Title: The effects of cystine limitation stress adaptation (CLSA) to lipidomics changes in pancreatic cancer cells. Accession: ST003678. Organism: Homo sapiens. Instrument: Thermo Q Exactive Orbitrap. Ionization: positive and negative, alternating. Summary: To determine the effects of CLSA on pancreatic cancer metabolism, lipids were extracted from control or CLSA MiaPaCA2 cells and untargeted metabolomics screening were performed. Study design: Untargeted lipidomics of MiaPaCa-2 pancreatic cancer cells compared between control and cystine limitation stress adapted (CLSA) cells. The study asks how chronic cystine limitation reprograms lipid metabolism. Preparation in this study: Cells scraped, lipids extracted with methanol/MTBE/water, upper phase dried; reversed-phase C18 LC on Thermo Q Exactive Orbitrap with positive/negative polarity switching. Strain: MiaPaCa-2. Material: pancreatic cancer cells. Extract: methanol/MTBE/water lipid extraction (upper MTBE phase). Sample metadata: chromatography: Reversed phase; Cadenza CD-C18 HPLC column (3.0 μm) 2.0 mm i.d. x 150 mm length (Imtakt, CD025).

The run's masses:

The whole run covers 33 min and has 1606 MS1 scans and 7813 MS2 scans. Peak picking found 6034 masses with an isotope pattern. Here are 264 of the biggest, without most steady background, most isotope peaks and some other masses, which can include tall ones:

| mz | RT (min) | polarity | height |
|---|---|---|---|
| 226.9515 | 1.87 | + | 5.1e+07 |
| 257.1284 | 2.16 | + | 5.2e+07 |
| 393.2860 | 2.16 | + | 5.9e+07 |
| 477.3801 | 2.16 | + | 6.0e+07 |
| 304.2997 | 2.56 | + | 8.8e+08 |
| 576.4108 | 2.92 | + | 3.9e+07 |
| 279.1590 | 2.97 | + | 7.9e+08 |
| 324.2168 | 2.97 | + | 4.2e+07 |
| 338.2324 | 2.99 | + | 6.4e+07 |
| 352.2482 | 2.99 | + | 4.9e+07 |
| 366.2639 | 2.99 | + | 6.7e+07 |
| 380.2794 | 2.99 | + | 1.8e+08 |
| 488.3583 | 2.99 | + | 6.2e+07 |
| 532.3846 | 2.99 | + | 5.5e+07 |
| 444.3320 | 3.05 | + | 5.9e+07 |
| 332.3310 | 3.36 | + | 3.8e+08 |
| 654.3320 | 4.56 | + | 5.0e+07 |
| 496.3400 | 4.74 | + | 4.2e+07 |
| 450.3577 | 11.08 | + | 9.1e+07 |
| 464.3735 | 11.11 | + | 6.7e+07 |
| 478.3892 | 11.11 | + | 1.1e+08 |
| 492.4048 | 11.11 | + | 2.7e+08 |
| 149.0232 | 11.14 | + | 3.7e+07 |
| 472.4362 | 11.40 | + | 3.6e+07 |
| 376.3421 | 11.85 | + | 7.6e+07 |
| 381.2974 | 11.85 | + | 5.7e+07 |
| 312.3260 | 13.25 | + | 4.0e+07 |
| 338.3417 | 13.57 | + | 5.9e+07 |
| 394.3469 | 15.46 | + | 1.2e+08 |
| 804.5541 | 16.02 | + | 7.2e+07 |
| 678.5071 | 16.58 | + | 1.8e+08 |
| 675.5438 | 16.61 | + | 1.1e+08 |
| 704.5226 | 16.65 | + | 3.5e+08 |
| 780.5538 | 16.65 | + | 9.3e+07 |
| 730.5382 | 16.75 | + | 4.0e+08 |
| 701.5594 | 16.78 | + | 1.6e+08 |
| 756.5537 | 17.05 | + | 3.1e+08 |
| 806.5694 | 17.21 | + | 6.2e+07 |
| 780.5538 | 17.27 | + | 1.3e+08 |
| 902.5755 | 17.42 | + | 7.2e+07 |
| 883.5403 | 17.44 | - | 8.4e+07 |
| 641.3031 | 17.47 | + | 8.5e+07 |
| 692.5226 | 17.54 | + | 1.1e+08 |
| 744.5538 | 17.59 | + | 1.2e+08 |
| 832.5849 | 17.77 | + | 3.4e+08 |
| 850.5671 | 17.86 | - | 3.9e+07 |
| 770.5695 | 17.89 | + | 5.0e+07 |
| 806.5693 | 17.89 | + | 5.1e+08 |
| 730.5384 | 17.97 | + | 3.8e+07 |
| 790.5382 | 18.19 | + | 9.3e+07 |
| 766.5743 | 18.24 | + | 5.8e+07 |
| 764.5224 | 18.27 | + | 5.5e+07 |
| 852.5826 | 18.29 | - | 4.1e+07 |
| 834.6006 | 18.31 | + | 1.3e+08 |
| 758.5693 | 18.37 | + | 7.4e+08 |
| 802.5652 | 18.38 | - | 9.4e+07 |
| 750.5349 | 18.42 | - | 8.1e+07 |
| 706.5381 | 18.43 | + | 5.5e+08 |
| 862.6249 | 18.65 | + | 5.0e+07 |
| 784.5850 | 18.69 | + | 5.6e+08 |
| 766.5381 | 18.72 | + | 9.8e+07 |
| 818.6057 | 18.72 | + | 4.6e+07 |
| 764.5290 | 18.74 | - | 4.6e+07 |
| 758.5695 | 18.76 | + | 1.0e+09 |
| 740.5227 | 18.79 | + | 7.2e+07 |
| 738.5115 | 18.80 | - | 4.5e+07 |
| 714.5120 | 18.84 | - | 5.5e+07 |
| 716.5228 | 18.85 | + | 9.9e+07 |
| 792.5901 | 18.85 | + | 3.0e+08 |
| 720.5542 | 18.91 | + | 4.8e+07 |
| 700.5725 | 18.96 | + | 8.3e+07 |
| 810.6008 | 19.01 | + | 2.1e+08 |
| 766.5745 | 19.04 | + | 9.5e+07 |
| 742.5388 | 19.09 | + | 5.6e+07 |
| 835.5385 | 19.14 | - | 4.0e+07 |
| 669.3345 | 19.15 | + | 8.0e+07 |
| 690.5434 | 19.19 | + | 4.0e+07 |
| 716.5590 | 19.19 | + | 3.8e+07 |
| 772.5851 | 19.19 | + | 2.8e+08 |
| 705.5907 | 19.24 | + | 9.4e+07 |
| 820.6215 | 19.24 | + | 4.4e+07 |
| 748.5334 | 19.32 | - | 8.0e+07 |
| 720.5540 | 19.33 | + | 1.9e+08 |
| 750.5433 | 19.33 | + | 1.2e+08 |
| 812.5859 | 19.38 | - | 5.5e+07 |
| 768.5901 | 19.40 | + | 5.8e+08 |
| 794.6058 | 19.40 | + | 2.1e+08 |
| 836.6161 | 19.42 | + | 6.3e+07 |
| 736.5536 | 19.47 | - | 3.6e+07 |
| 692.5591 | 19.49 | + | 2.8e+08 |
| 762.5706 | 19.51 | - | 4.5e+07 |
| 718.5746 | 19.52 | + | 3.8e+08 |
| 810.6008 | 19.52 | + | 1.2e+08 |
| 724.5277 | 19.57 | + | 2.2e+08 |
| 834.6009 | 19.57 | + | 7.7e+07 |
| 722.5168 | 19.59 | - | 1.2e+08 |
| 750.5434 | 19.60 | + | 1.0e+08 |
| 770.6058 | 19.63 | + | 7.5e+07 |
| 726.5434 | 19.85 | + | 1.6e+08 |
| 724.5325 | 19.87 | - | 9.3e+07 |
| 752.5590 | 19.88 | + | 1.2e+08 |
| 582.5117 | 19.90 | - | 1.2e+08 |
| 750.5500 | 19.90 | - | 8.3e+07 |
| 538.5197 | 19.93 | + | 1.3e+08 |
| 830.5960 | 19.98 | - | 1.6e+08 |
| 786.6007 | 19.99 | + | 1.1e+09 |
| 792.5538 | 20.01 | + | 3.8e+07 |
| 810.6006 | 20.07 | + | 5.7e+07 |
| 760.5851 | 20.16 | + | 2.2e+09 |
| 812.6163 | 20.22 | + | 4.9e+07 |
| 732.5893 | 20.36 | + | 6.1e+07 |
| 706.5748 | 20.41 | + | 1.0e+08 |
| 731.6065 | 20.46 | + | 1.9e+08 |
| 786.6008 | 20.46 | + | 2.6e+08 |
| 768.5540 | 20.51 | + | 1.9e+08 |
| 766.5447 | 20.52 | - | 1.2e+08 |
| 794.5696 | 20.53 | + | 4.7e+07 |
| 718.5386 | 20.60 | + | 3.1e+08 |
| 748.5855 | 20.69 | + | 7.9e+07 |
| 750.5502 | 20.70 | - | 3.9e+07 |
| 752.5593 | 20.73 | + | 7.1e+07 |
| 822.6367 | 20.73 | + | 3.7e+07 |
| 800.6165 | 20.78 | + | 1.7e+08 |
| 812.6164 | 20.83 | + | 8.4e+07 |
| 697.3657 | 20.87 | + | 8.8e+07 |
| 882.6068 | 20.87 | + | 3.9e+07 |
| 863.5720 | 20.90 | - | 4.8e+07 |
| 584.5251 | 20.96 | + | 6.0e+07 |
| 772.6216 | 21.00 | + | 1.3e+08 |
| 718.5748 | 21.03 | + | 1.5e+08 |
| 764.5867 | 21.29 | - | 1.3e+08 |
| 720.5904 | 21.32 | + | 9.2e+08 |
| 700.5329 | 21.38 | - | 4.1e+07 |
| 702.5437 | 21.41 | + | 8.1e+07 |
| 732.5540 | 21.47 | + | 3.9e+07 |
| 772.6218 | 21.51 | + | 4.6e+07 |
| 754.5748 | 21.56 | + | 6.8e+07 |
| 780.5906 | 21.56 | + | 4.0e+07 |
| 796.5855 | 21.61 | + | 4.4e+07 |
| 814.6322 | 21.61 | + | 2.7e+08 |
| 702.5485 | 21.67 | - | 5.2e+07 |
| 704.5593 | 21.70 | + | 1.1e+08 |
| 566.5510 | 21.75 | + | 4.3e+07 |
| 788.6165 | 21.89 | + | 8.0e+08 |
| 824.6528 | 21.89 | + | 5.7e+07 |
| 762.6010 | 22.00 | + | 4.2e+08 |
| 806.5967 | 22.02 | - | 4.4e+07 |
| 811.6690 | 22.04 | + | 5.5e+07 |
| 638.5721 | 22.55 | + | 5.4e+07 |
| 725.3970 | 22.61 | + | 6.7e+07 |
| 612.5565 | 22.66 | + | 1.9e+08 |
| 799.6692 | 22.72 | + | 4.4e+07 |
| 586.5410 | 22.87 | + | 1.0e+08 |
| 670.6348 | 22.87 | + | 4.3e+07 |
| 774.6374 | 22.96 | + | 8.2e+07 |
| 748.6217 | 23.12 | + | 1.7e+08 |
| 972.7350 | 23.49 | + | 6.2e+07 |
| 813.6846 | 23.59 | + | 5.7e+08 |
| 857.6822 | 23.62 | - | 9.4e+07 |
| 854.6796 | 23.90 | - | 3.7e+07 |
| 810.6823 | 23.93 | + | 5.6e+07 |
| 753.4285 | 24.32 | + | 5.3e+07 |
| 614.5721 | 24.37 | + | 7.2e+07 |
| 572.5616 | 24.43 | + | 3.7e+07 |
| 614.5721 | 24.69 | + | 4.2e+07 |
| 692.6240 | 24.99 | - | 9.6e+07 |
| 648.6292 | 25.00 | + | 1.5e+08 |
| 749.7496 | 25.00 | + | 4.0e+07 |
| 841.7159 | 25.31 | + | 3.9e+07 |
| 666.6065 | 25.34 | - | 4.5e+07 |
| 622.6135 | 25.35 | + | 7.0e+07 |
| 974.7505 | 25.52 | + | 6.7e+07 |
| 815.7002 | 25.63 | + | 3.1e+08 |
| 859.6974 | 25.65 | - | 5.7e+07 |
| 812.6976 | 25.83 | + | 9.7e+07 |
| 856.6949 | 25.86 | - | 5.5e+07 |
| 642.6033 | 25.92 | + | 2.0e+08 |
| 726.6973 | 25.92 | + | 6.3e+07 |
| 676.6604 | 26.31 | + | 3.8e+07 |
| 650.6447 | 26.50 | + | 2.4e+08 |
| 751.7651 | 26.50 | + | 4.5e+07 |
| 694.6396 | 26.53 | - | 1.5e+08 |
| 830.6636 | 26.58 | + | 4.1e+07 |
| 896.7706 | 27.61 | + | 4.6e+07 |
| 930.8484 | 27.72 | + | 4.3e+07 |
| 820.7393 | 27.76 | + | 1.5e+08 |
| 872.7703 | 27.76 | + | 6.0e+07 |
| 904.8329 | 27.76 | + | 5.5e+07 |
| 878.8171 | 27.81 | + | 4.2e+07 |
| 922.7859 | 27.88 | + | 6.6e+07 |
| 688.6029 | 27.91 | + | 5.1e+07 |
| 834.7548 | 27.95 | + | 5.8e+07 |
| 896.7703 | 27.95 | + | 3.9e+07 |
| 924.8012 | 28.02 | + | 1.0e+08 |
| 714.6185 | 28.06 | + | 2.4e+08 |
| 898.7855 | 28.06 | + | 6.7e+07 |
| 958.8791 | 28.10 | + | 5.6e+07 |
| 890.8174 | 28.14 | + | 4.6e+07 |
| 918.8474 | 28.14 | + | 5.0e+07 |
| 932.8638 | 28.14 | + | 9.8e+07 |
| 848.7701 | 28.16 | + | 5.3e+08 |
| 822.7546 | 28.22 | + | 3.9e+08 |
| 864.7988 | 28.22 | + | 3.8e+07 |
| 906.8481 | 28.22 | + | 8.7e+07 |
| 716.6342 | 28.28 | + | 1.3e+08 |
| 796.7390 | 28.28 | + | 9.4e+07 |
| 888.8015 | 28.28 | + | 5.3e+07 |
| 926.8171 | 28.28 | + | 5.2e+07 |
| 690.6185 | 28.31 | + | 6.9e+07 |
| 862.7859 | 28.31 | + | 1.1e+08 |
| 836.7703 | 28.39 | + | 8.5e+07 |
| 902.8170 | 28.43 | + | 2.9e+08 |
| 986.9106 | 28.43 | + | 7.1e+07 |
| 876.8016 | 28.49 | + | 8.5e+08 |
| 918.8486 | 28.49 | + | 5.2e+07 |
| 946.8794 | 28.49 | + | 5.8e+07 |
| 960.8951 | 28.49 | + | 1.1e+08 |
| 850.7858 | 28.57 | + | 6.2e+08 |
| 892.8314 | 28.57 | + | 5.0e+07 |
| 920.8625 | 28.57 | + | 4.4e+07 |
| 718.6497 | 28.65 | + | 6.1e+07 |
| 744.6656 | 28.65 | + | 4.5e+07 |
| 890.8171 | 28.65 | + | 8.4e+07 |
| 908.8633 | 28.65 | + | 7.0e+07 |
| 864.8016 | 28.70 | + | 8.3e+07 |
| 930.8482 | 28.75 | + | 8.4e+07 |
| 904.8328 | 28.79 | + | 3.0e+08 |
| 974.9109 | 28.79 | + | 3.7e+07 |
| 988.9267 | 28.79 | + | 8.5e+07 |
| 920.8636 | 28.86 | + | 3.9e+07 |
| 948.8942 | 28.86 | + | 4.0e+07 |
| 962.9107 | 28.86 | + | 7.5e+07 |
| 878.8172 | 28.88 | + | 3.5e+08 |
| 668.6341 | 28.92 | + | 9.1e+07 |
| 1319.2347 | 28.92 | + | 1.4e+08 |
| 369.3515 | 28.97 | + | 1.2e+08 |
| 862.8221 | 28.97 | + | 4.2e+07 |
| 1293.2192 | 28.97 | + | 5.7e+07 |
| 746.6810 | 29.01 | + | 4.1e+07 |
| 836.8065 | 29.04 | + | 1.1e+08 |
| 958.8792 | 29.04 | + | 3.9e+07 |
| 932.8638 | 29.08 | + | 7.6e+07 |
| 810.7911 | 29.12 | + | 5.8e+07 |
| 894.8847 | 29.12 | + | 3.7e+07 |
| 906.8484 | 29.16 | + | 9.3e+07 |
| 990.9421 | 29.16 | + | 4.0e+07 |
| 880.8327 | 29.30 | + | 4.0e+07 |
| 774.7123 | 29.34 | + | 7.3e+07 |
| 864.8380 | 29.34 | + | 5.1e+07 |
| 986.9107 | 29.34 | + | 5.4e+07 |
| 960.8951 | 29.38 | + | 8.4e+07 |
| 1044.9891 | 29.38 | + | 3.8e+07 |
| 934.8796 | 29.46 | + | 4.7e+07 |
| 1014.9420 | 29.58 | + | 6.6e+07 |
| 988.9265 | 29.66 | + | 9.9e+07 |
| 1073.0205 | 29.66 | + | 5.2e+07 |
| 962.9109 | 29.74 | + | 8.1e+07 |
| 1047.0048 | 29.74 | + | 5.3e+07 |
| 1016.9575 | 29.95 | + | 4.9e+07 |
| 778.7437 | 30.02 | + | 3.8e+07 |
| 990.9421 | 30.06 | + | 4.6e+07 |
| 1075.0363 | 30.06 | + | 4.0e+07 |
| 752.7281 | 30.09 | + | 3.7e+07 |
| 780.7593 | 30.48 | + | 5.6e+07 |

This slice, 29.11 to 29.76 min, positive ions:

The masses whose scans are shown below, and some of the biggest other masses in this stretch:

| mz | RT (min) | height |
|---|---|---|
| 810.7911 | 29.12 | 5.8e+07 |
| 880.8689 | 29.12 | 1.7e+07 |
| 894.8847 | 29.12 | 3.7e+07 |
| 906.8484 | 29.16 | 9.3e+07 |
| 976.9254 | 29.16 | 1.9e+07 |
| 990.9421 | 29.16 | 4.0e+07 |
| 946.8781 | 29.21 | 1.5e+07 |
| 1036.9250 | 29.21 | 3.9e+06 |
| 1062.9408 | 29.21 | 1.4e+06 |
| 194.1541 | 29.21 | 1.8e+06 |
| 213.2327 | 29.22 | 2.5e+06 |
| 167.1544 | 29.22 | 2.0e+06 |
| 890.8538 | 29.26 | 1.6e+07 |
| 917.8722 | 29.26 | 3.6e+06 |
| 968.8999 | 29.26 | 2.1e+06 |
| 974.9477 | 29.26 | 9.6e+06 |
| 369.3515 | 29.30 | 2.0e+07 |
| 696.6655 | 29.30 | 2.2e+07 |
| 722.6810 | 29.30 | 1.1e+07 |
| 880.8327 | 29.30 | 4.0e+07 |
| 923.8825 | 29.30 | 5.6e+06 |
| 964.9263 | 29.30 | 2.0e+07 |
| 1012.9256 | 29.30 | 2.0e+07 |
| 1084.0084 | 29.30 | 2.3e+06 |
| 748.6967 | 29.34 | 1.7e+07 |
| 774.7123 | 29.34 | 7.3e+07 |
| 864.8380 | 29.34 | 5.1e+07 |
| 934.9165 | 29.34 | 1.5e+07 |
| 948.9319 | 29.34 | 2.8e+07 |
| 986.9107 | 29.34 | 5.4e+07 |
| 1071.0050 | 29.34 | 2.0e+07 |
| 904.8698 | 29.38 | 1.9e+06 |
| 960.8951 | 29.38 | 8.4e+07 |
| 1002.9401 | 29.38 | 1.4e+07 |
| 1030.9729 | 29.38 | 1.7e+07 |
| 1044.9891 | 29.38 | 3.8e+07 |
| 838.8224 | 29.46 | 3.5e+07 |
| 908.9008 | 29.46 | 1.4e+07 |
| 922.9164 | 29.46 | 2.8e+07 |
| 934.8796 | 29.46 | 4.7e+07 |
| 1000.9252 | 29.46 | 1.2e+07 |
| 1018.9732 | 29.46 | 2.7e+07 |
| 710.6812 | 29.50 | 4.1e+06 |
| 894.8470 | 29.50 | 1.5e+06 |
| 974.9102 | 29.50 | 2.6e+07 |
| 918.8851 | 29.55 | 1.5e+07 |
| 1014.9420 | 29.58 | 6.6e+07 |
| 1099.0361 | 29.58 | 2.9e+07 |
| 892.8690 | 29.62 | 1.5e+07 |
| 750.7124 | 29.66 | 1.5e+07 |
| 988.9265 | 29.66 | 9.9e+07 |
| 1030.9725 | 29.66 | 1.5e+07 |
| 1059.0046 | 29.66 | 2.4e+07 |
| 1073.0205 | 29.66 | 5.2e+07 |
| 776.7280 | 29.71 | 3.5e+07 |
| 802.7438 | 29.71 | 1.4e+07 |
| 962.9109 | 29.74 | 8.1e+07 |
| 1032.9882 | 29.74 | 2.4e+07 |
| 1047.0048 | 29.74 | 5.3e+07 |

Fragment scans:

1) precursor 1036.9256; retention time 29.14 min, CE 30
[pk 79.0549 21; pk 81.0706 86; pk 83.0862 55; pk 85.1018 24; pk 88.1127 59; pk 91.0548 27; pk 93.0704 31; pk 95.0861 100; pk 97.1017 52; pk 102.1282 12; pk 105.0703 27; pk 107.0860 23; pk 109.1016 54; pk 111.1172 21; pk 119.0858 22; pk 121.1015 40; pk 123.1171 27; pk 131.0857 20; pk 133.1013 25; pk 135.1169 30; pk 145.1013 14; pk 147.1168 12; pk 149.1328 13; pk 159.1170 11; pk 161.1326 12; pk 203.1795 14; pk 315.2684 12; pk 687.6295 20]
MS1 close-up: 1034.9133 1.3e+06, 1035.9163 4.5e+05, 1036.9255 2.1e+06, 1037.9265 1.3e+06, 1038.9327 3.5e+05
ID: The ion is C67H122NO6+.
Peak formulas, by exact mass: 687.6295 = C45H83O4+; 315.2684 = C22H35O+; 203.1795 = C15H23+; 161.1326 = C12H17+; 159.1170 = C12H15+; 149.1328 = C11H17+; 147.1168 = C11H15+; 145.1013 = C11H13+; 135.1169 = C10H15+; 133.1013 = C10H13+; 131.0857 = C10H11+; 123.1171 = C9H15+; 121.1015 = C9H13+; 119.0858 = C9H11+; 111.1172 = C8H15+; 109.1016 = C8H13+; 107.0860 = C8H11+; 105.0703 = C8H9+; 97.1017 = C7H13+; 95.0861 = C7H11+; 93.0704 = C7H9+; 91.0548 = C7H7+; 85.1018 = C6H13+; 83.0862 = C6H11+; 81.0706 = C6H9+; 79.0549 = C6H7+

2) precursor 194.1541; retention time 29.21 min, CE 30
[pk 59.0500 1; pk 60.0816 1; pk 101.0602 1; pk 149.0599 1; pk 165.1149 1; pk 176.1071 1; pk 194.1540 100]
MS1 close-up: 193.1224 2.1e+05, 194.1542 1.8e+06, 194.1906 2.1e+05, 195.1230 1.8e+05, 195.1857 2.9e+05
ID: The ion is C12H20NO+.

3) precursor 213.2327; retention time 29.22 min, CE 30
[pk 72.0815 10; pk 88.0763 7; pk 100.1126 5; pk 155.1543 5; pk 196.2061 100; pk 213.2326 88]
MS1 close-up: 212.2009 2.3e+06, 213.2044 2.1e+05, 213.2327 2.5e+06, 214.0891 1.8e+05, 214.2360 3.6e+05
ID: Likely formula C13H28N2 ([M+H]+, ion C13H29N2+).
Peak formulas, by exact mass: 213.2326 = C13H29N2+ precursor; 196.2061 = C13H26N+ loss of NH3; 155.1543 = C9H19N2+ loss of C4H10; 100.1126 = C6H14N+; 72.0815 = C4H10N+

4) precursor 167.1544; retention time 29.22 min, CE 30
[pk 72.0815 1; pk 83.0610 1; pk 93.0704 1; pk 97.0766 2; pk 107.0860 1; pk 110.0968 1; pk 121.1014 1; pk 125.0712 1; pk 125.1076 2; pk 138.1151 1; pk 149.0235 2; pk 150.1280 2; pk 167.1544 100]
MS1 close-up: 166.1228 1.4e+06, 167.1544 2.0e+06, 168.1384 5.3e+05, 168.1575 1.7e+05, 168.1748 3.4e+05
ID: The ion is C10H19N2+.
Peak formulas, by exact mass: 167.1544 = C10H19N2+ precursor; 150.1280 = C10H16N+ loss of NH3; 125.1076 = C7H13N2+ loss of C3H6; 121.1014 = C9H13+ loss of CH6N2; 110.0968 = C7H12N+ loss of C3H7N; 107.0860 = C8H11+ loss of C2H8N2; 97.0766 = C5H9N2+ loss of C5H10; 93.0704 = C7H9+ loss of C3H10N2; 83.0610 = C4H7N2+ loss of C6H12; 72.0815 = C4H10N+ loss of C6H9N

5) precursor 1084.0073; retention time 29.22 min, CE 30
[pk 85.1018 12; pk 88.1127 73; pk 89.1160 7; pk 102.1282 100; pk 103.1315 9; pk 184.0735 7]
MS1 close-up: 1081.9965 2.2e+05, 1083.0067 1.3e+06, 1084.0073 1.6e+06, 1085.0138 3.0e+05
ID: By mass alone: 102.1282 C6H16N+, 88.1127 C5H14N+, 85.1018 C6H13+.

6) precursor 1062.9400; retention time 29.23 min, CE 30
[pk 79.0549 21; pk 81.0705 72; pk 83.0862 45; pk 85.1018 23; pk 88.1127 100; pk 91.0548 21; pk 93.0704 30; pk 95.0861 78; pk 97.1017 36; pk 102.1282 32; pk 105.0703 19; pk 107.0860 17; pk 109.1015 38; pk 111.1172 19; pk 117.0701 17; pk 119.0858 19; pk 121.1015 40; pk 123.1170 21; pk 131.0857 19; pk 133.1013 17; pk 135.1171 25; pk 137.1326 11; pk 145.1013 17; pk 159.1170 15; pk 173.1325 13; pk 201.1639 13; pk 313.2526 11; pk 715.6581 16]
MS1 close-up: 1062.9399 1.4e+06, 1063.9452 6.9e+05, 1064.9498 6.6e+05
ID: The ion is C69H124NO6+.
Peak formulas, by exact mass: 715.6581 = C47H87O4+; 313.2526 = C22H33O+; 201.1639 = C15H21+; 173.1325 = C13H17+; 159.1170 = C12H15+; 145.1013 = C11H13+; 137.1326 = C10H17+; 135.1171 = C10H15+; 133.1013 = C10H13+; 131.0857 = C10H11+; 123.1170 = C9H15+; 121.1015 = C9H13+; 119.0858 = C9H11+; 117.0701 = C9H9+; 111.1172 = C8H15+; 109.1015 = C8H13+; 107.0860 = C8H11+; 105.0703 = C8H9+; 97.1017 = C7H13+; 95.0861 = C7H11+; 93.0704 = C7H9+; 91.0548 = C7H7+; 85.1018 = C6H13+; 83.0862 = C6H11+; 81.0705 = C6H9+; 79.0549 = C6H7+

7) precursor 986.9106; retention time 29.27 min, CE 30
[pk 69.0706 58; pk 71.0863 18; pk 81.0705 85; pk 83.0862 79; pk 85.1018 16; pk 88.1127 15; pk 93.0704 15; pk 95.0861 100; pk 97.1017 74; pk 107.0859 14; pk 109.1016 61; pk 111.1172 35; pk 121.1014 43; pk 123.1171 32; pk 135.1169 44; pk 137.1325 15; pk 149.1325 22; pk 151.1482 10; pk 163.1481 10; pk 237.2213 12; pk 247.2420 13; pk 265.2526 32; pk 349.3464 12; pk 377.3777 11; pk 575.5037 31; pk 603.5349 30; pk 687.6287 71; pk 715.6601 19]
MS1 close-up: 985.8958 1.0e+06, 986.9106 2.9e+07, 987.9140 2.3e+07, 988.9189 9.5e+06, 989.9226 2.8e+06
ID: The ion is C63H120NO6+.
Peak formulas, by exact mass: 715.6601 = C47H87O4+; 687.6287 = C45H83O4+; 603.5349 = C39H71O4+; 575.5037 = C37H67O4+; 377.3777 = C26H49O+; 349.3464 = C24H45O+; 265.2526 = C18H33O+; 247.2420 = C18H31+; 237.2213 = C16H29O+; 163.1481 = C12H19+; 151.1482 = C11H19+; 149.1325 = C11H17+; 137.1325 = C10H17+; 135.1169 = C10H15+; 123.1171 = C9H15+; 121.1014 = C9H13+; 111.1172 = C8H15+; 109.1016 = C8H13+; 107.0859 = C8H11+; 97.1017 = C7H13+; 95.0861 = C7H11+; 93.0704 = C7H9+; 85.1018 = C6H13+; 83.0862 = C6H11+; 81.0705 = C6H9+; 71.0863 = C5H11+; 69.0706 = C5H9+

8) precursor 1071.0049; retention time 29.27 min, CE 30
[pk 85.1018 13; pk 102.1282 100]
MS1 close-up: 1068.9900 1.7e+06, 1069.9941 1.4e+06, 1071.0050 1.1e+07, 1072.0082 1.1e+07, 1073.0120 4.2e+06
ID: Tentative composition C69H132NO6+.
Peak formulas, by exact mass: 85.1018 = C6H13+

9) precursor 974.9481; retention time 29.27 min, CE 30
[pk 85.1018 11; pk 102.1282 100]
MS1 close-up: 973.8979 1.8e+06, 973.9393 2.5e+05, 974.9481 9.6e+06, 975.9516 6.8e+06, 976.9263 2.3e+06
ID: Tentative composition C63H124NO5+.
Peak formulas, by exact mass: 85.1018 = C6H13+

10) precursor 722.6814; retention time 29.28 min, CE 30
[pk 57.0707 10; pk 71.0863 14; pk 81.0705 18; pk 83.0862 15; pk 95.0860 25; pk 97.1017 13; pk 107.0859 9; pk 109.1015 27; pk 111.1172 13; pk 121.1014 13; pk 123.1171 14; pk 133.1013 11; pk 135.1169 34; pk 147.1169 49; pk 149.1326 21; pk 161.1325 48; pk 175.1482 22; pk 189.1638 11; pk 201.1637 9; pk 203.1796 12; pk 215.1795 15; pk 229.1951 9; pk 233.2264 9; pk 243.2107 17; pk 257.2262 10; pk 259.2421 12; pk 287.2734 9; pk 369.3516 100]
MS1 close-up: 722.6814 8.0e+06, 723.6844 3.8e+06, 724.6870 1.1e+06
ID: Fragments are those of a cholesteryl ester. Mass fits CE 22:2, C49H84O2, as [M+NH4]+. Double-bond position and branching are not determined.
Peak formulas, by exact mass: 369.3516 = C27H45+; 287.2734 = C21H35+; 259.2421 = C19H31+; 257.2262 = C19H29+; 243.2107 = C18H27+; 233.2264 = C17H29+; 229.1951 = C17H25+; 215.1795 = C16H23+; 203.1796 = C15H23+; 201.1637 = C15H21+; 189.1638 = C14H21+; 175.1482 = C13H19+; 161.1325 = C12H17+; 149.1326 = C11H17+; 147.1169 = C11H15+; 135.1169 = C10H15+; 133.1013 = C10H13+; 123.1171 = C9H15+; 121.1014 = C9H13+; 111.1172 = C8H15+; 109.1015 = C8H13+; 107.0859 = C8H11+; 97.1017 = C7H13+; 95.0860 = C7H11+; 83.0862 = C6H11+; 81.0705 = C6H9+; 71.0863 = C5H11+; 57.0707 = C4H9+

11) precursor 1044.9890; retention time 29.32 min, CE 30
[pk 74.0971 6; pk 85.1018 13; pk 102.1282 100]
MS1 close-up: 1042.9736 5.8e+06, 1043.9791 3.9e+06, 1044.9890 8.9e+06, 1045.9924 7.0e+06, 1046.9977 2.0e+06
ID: Tentative composition C67H130NO6+.
Peak formulas, by exact mass: 85.1018 = C6H13+

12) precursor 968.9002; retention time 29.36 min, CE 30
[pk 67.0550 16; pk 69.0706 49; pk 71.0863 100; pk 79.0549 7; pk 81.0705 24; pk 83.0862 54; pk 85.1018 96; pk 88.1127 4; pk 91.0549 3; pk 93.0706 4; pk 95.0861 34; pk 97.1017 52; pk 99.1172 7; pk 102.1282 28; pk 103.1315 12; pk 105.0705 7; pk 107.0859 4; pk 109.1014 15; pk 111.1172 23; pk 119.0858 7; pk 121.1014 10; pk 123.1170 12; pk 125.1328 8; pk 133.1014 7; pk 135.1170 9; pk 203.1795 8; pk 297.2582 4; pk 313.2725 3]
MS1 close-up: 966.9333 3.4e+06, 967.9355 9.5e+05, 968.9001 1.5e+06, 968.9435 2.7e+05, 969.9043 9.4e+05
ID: Tentative composition C63H118NO5+.
Peak formulas, by exact mass: 203.1795 = C15H23+; 135.1170 = C10H15+; 133.1014 = C10H13+; 125.1328 = C9H17+; 123.1170 = C9H15+; 121.1014 = C9H13+; 119.0858 = C9H11+; 111.1172 = C8H15+; 109.1014 = C8H13+; 107.0859 = C8H11+; 105.0705 = C8H9+; 99.1172 = C7H15+; 97.1017 = C7H13+; 95.0861 = C7H11+; 85.1018 = C6H13+; 83.0862 = C6H11+; 81.0705 = C6H9+; 79.0549 = C6H7+; 71.0863 = C5H11+; 69.0706 = C5H9+; 67.0550 = C5H7+

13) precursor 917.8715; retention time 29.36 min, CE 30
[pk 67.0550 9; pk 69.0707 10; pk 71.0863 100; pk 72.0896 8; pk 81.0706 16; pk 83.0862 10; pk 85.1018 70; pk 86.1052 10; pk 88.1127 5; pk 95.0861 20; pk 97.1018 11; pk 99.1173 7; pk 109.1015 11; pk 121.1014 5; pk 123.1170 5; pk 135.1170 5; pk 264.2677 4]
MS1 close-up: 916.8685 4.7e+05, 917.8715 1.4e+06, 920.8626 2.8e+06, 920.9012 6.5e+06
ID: Tentative composition C59H114NO5+.

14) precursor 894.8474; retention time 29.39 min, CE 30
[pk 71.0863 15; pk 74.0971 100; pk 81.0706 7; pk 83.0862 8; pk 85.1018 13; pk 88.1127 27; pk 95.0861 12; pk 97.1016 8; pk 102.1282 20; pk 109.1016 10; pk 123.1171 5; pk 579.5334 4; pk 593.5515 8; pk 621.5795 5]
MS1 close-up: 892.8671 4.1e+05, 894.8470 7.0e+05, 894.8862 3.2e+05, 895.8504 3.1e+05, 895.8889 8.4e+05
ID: Tentative composition C56H112NO6+. Likely class: Glycerolipids.
Peak formulas, by exact mass: 593.5515 = C38H73O4+; 579.5334 = C37H71O4+; 123.1171 = C9H15+; 109.1016 = C8H13+; 97.1016 = C7H13+; 95.0861 = C7H11+; 85.1018 = C6H13+; 83.0862 = C6H11+; 81.0706 = C6H9+; 71.0863 = C5H11+

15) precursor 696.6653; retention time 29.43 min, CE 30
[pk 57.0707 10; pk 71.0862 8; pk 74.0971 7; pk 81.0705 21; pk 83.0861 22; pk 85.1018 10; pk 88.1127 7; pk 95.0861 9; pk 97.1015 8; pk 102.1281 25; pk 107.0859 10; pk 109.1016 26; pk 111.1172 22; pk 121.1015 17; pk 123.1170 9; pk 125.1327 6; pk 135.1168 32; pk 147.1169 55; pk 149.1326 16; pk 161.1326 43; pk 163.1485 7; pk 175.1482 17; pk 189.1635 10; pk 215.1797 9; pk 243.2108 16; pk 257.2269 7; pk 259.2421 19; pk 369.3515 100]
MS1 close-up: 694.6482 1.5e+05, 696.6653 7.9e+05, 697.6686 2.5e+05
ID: The ion is C47H86NO2+.
Peak formulas, by exact mass: 369.3515 = C27H45+; 259.2421 = C19H31+; 257.2269 = C19H29+; 243.2108 = C18H27+; 215.1797 = C16H23+; 189.1635 = C14H21+; 175.1482 = C13H19+; 163.1485 = C12H19+; 161.1326 = C12H17+; 149.1326 = C11H17+; 147.1169 = C11H15+; 135.1168 = C10H15+; 125.1327 = C9H17+; 123.1170 = C9H15+; 121.1015 = C9H13+; 111.1172 = C8H15+; 109.1016 = C8H13+; 107.0859 = C8H11+; 97.1015 = C7H13+; 95.0861 = C7H11+; 85.1018 = C6H13+; 83.0861 = C6H11+; 81.0705 = C6H9+; 71.0862 = C5H11+; 57.0707 = C4H9+

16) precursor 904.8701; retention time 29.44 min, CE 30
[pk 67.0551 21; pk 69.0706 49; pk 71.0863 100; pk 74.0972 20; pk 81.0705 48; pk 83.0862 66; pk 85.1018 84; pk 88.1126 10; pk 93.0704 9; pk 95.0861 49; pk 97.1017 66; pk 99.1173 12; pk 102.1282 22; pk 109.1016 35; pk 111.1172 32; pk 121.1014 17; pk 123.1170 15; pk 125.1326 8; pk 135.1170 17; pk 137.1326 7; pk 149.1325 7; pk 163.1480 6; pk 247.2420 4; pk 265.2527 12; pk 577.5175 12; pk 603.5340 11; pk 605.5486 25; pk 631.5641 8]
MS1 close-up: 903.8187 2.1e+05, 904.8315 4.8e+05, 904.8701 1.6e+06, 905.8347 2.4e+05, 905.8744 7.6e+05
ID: Tentative composition C58H114NO5+.
Peak formulas, by exact mass: 605.5486 = C39H73O4+; 577.5175 = C37H69O4+; 265.2527 = C18H33O+; 163.1480 = C12H19+; 149.1325 = C11H17+; 137.1326 = C10H17+; 135.1170 = C10H15+; 125.1326 = C9H17+; 123.1170 = C9H15+; 121.1014 = C9H13+; 111.1172 = C8H15+; 109.1016 = C8H13+; 99.1173 = C7H15+; 97.1017 = C7H13+; 95.0861 = C7H11+; 93.0704 = C7H9+; 85.1018 = C6H13+; 83.0862 = C6H11+; 81.0705 = C6H9+; 71.0863 = C5H11+; 69.0706 = C5H9+; 67.0551 = C5H7+

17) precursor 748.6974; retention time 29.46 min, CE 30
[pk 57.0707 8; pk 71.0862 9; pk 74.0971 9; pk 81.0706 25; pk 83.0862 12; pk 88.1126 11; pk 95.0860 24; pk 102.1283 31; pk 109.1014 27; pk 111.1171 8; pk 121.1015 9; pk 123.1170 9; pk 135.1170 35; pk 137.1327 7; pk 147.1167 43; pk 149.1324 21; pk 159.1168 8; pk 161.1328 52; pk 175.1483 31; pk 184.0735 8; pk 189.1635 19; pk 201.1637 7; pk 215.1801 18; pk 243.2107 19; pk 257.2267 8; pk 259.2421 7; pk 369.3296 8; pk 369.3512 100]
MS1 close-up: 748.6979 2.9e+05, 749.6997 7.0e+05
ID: By mass alone: 161.1328 C12H17+, 159.1168 C12H15+, 149.1324 C11H17+, 147.1167 C11H15+, 137.1327 C10H17+, 135.1170 C10H15+, 123.1170 C9H15+, 121.1015 C9H13+, 111.1171 C8H15+, 109.1014 C8H13+, 102.1283 C6H16N+, 95.0860 C7H11+, 88.1126 C5H14N+, 83.0862 C6H11+, 81.0706 C6H9+, 74.0971 C4H12N+, 71.0862 C5H11+.

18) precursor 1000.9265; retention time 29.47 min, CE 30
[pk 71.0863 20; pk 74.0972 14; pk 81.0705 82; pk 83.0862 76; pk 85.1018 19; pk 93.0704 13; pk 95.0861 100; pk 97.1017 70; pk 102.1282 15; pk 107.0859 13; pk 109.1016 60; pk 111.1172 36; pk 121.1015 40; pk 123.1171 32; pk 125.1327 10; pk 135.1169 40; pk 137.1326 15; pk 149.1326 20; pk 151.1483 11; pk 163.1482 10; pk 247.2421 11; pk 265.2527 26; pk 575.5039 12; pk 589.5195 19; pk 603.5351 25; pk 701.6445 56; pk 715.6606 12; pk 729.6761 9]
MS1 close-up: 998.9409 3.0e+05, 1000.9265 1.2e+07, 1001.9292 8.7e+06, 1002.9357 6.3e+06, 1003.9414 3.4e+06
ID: The ion is C64H122NO6+.
Peak formulas, by exact mass: 729.6761 = C48H89O4+; 715.6606 = C47H87O4+; 701.6445 = C46H85O4+; 603.5351 = C39H71O4+; 589.5195 = C38H69O4+; 575.5039 = C37H67O4+; 265.2527 = C18H33O+; 247.2421 = C18H31+; 163.1482 = C12H19+; 151.1483 = C11H19+; 149.1326 = C11H17+; 137.1326 = C10H17+; 135.1169 = C10H15+; 125.1327 = C9H17+; 123.1171 = C9H15+; 121.1015 = C9H13+; 111.1172 = C8H15+; 109.1016 = C8H13+; 107.0859 = C8H11+; 97.1017 = C7H13+; 95.0861 = C7H11+; 93.0704 = C7H9+; 85.1018 = C6H13+; 83.0862 = C6H11+; 81.0705 = C6H9+; 71.0863 = C5H11+

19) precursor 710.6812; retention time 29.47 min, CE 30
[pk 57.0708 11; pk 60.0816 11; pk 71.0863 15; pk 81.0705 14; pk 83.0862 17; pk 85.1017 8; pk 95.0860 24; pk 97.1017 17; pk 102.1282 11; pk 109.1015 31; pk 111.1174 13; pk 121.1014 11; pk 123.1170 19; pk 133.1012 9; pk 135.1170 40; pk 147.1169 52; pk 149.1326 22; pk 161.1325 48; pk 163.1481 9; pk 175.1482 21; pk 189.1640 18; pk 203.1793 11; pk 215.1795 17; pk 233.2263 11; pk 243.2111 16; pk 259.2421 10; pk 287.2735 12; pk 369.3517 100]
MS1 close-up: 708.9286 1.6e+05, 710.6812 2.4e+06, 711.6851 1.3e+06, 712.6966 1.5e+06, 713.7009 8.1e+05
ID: The ion is C48H88NO2+.
Peak formulas, by exact mass: 369.3517 = C27H45+; 287.2735 = C21H35+; 259.2421 = C19H31+; 243.2111 = C18H27+; 233.2263 = C17H29+; 215.1795 = C16H23+; 203.1793 = C15H23+; 189.1640 = C14H21+; 175.1482 = C13H19+; 163.1481 = C12H19+; 161.1325 = C12H17+; 149.1326 = C11H17+; 147.1169 = C11H15+; 135.1170 = C10H15+; 133.1012 = C10H13+; 123.1170 = C9H15+; 121.1014 = C9H13+; 111.1174 = C8H15+; 109.1015 = C8H13+; 97.1017 = C7H13+; 95.0860 = C7H11+; 85.1017 = C6H13+; 83.0862 = C6H11+; 81.0705 = C6H9+; 71.0863 = C5H11+; 57.0708 = C4H9+

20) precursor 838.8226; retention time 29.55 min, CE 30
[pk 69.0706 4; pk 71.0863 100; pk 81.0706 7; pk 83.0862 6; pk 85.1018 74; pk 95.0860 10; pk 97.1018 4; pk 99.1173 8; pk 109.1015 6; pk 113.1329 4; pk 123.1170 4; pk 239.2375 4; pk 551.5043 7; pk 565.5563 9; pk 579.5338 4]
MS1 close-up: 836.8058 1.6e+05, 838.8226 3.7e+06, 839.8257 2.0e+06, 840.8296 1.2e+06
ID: Tentative composition C53H108NO5+.
Peak formulas, by exact mass: 565.5563 = C37H73O3+; 239.2375 = C16H31O+; 123.1170 = C9H15+; 113.1329 = C8H17+; 109.1015 = C8H13+; 99.1173 = C7H15+; 97.1018 = C7H13+; 95.0860 = C7H11+; 85.1018 = C6H13+; 83.0862 = C6H11+; 81.0706 = C6H9+; 71.0863 = C5H11+; 69.0706 = C5H9+

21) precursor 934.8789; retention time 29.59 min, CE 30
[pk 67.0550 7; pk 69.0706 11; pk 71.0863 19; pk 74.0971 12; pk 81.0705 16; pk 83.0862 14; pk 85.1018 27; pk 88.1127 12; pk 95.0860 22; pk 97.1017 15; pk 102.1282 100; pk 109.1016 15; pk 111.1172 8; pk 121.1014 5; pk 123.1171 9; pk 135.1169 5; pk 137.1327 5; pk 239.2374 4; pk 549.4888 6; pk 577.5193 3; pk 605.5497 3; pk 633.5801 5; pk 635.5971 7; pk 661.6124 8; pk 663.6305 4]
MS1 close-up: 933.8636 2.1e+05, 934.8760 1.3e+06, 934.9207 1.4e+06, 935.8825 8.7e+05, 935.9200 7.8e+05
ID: The ion is C59H116NO6+. Likely class: Glycerolipids.
Peak formulas, by exact mass: 661.6124 = C43H81O4+; 635.5971 = C41H79O4+; 633.5801 = C41H77O4+; 549.4888 = C35H65O4+; 137.1327 = C10H17+; 135.1169 = C10H15+; 123.1171 = C9H15+; 121.1014 = C9H13+; 111.1172 = C8H15+; 109.1016 = C8H13+; 97.1017 = C7H13+; 95.0860 = C7H11+; 85.1018 = C6H13+; 83.0862 = C6H11+; 81.0705 = C6H9+; 71.0863 = C5H11+; 69.0706 = C5H9+; 67.0550 = C5H7+

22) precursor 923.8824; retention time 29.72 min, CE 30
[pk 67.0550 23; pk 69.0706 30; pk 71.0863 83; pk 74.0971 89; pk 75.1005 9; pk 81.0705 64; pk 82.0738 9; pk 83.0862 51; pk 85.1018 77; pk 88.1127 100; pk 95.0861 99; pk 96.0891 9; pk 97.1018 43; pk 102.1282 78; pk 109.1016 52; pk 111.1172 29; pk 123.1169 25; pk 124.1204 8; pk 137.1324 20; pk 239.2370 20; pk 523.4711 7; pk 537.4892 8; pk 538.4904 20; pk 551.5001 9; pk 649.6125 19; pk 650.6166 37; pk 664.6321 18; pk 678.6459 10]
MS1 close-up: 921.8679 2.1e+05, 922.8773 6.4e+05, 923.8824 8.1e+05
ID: Tentative composition C58H116NO6+. What was isolated is the M+1 isotope of that ion.

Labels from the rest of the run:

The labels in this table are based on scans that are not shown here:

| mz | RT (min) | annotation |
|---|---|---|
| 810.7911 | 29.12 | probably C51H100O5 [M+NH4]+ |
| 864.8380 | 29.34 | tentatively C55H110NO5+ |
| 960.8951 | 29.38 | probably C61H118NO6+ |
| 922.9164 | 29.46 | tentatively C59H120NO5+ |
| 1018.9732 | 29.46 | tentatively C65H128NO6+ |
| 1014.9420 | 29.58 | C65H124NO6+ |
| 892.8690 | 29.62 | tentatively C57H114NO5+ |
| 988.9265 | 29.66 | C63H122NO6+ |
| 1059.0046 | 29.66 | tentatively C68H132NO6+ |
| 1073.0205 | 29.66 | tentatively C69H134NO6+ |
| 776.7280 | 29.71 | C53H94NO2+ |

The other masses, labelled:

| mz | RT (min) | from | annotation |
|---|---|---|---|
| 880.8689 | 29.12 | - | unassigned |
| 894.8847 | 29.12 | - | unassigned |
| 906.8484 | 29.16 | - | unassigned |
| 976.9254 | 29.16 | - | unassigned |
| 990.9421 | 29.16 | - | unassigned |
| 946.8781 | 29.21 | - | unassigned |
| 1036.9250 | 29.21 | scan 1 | C67H122NO6+ |
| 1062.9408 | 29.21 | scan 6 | C69H124NO6+ |
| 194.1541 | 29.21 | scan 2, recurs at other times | probably C12H20NO+ (perhaps background, or a peak's tail) |
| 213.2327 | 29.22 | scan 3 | probably C13H28N2 [M+H]+ |
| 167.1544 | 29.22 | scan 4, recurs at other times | C10H19N2+ (perhaps background, or a peak's tail) |
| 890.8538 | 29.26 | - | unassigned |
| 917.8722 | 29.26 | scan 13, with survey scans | probably an isotope peak of 916.8680 |
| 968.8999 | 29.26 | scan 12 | tentatively C63H118NO5+ |
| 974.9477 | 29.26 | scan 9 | tentatively C63H124NO5+ |
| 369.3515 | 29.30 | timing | probably an in-source fragment of the molecule that gives 722.6810 (CE 22:2) |
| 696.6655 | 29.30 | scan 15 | C47H86NO2+ |
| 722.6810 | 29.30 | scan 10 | CE 22:2, C49H84O2 [M+NH4]+ |
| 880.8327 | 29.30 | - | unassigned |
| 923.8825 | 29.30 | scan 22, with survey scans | probably an isotope peak of 922.8755 |
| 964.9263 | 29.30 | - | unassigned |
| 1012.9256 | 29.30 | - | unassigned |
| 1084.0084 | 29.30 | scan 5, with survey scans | probably an isotope peak of 1083.0052 |
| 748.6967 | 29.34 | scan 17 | unassigned |
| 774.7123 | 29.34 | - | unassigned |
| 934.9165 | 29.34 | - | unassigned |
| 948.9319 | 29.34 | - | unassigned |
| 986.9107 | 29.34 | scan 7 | C63H120NO6+ |
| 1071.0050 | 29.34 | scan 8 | tentatively C69H132NO6+ |
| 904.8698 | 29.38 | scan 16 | tentatively C58H114NO5+ |
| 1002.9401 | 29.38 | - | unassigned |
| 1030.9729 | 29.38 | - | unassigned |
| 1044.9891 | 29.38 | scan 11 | tentatively C67H130NO6+ |
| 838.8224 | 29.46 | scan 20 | tentatively C53H108NO5+ |
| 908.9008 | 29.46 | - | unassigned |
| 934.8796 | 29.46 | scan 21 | C59H116NO6+ |
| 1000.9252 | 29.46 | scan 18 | C64H122NO6+ |
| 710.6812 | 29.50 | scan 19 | C48H88NO2+ |
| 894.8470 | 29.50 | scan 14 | tentatively C56H112NO6+ |
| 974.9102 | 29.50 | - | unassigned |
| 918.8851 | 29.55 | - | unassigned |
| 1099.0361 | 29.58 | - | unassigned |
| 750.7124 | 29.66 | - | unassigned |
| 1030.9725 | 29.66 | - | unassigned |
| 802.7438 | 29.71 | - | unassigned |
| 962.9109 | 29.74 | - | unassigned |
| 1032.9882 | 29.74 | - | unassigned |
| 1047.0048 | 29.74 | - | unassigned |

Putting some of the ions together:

- At 29.30 min, 2 masses probably come from one molecule, CE 22:2 (C49H84O2): 722.6810 [M+NH4]+ and 369.3515 fragment.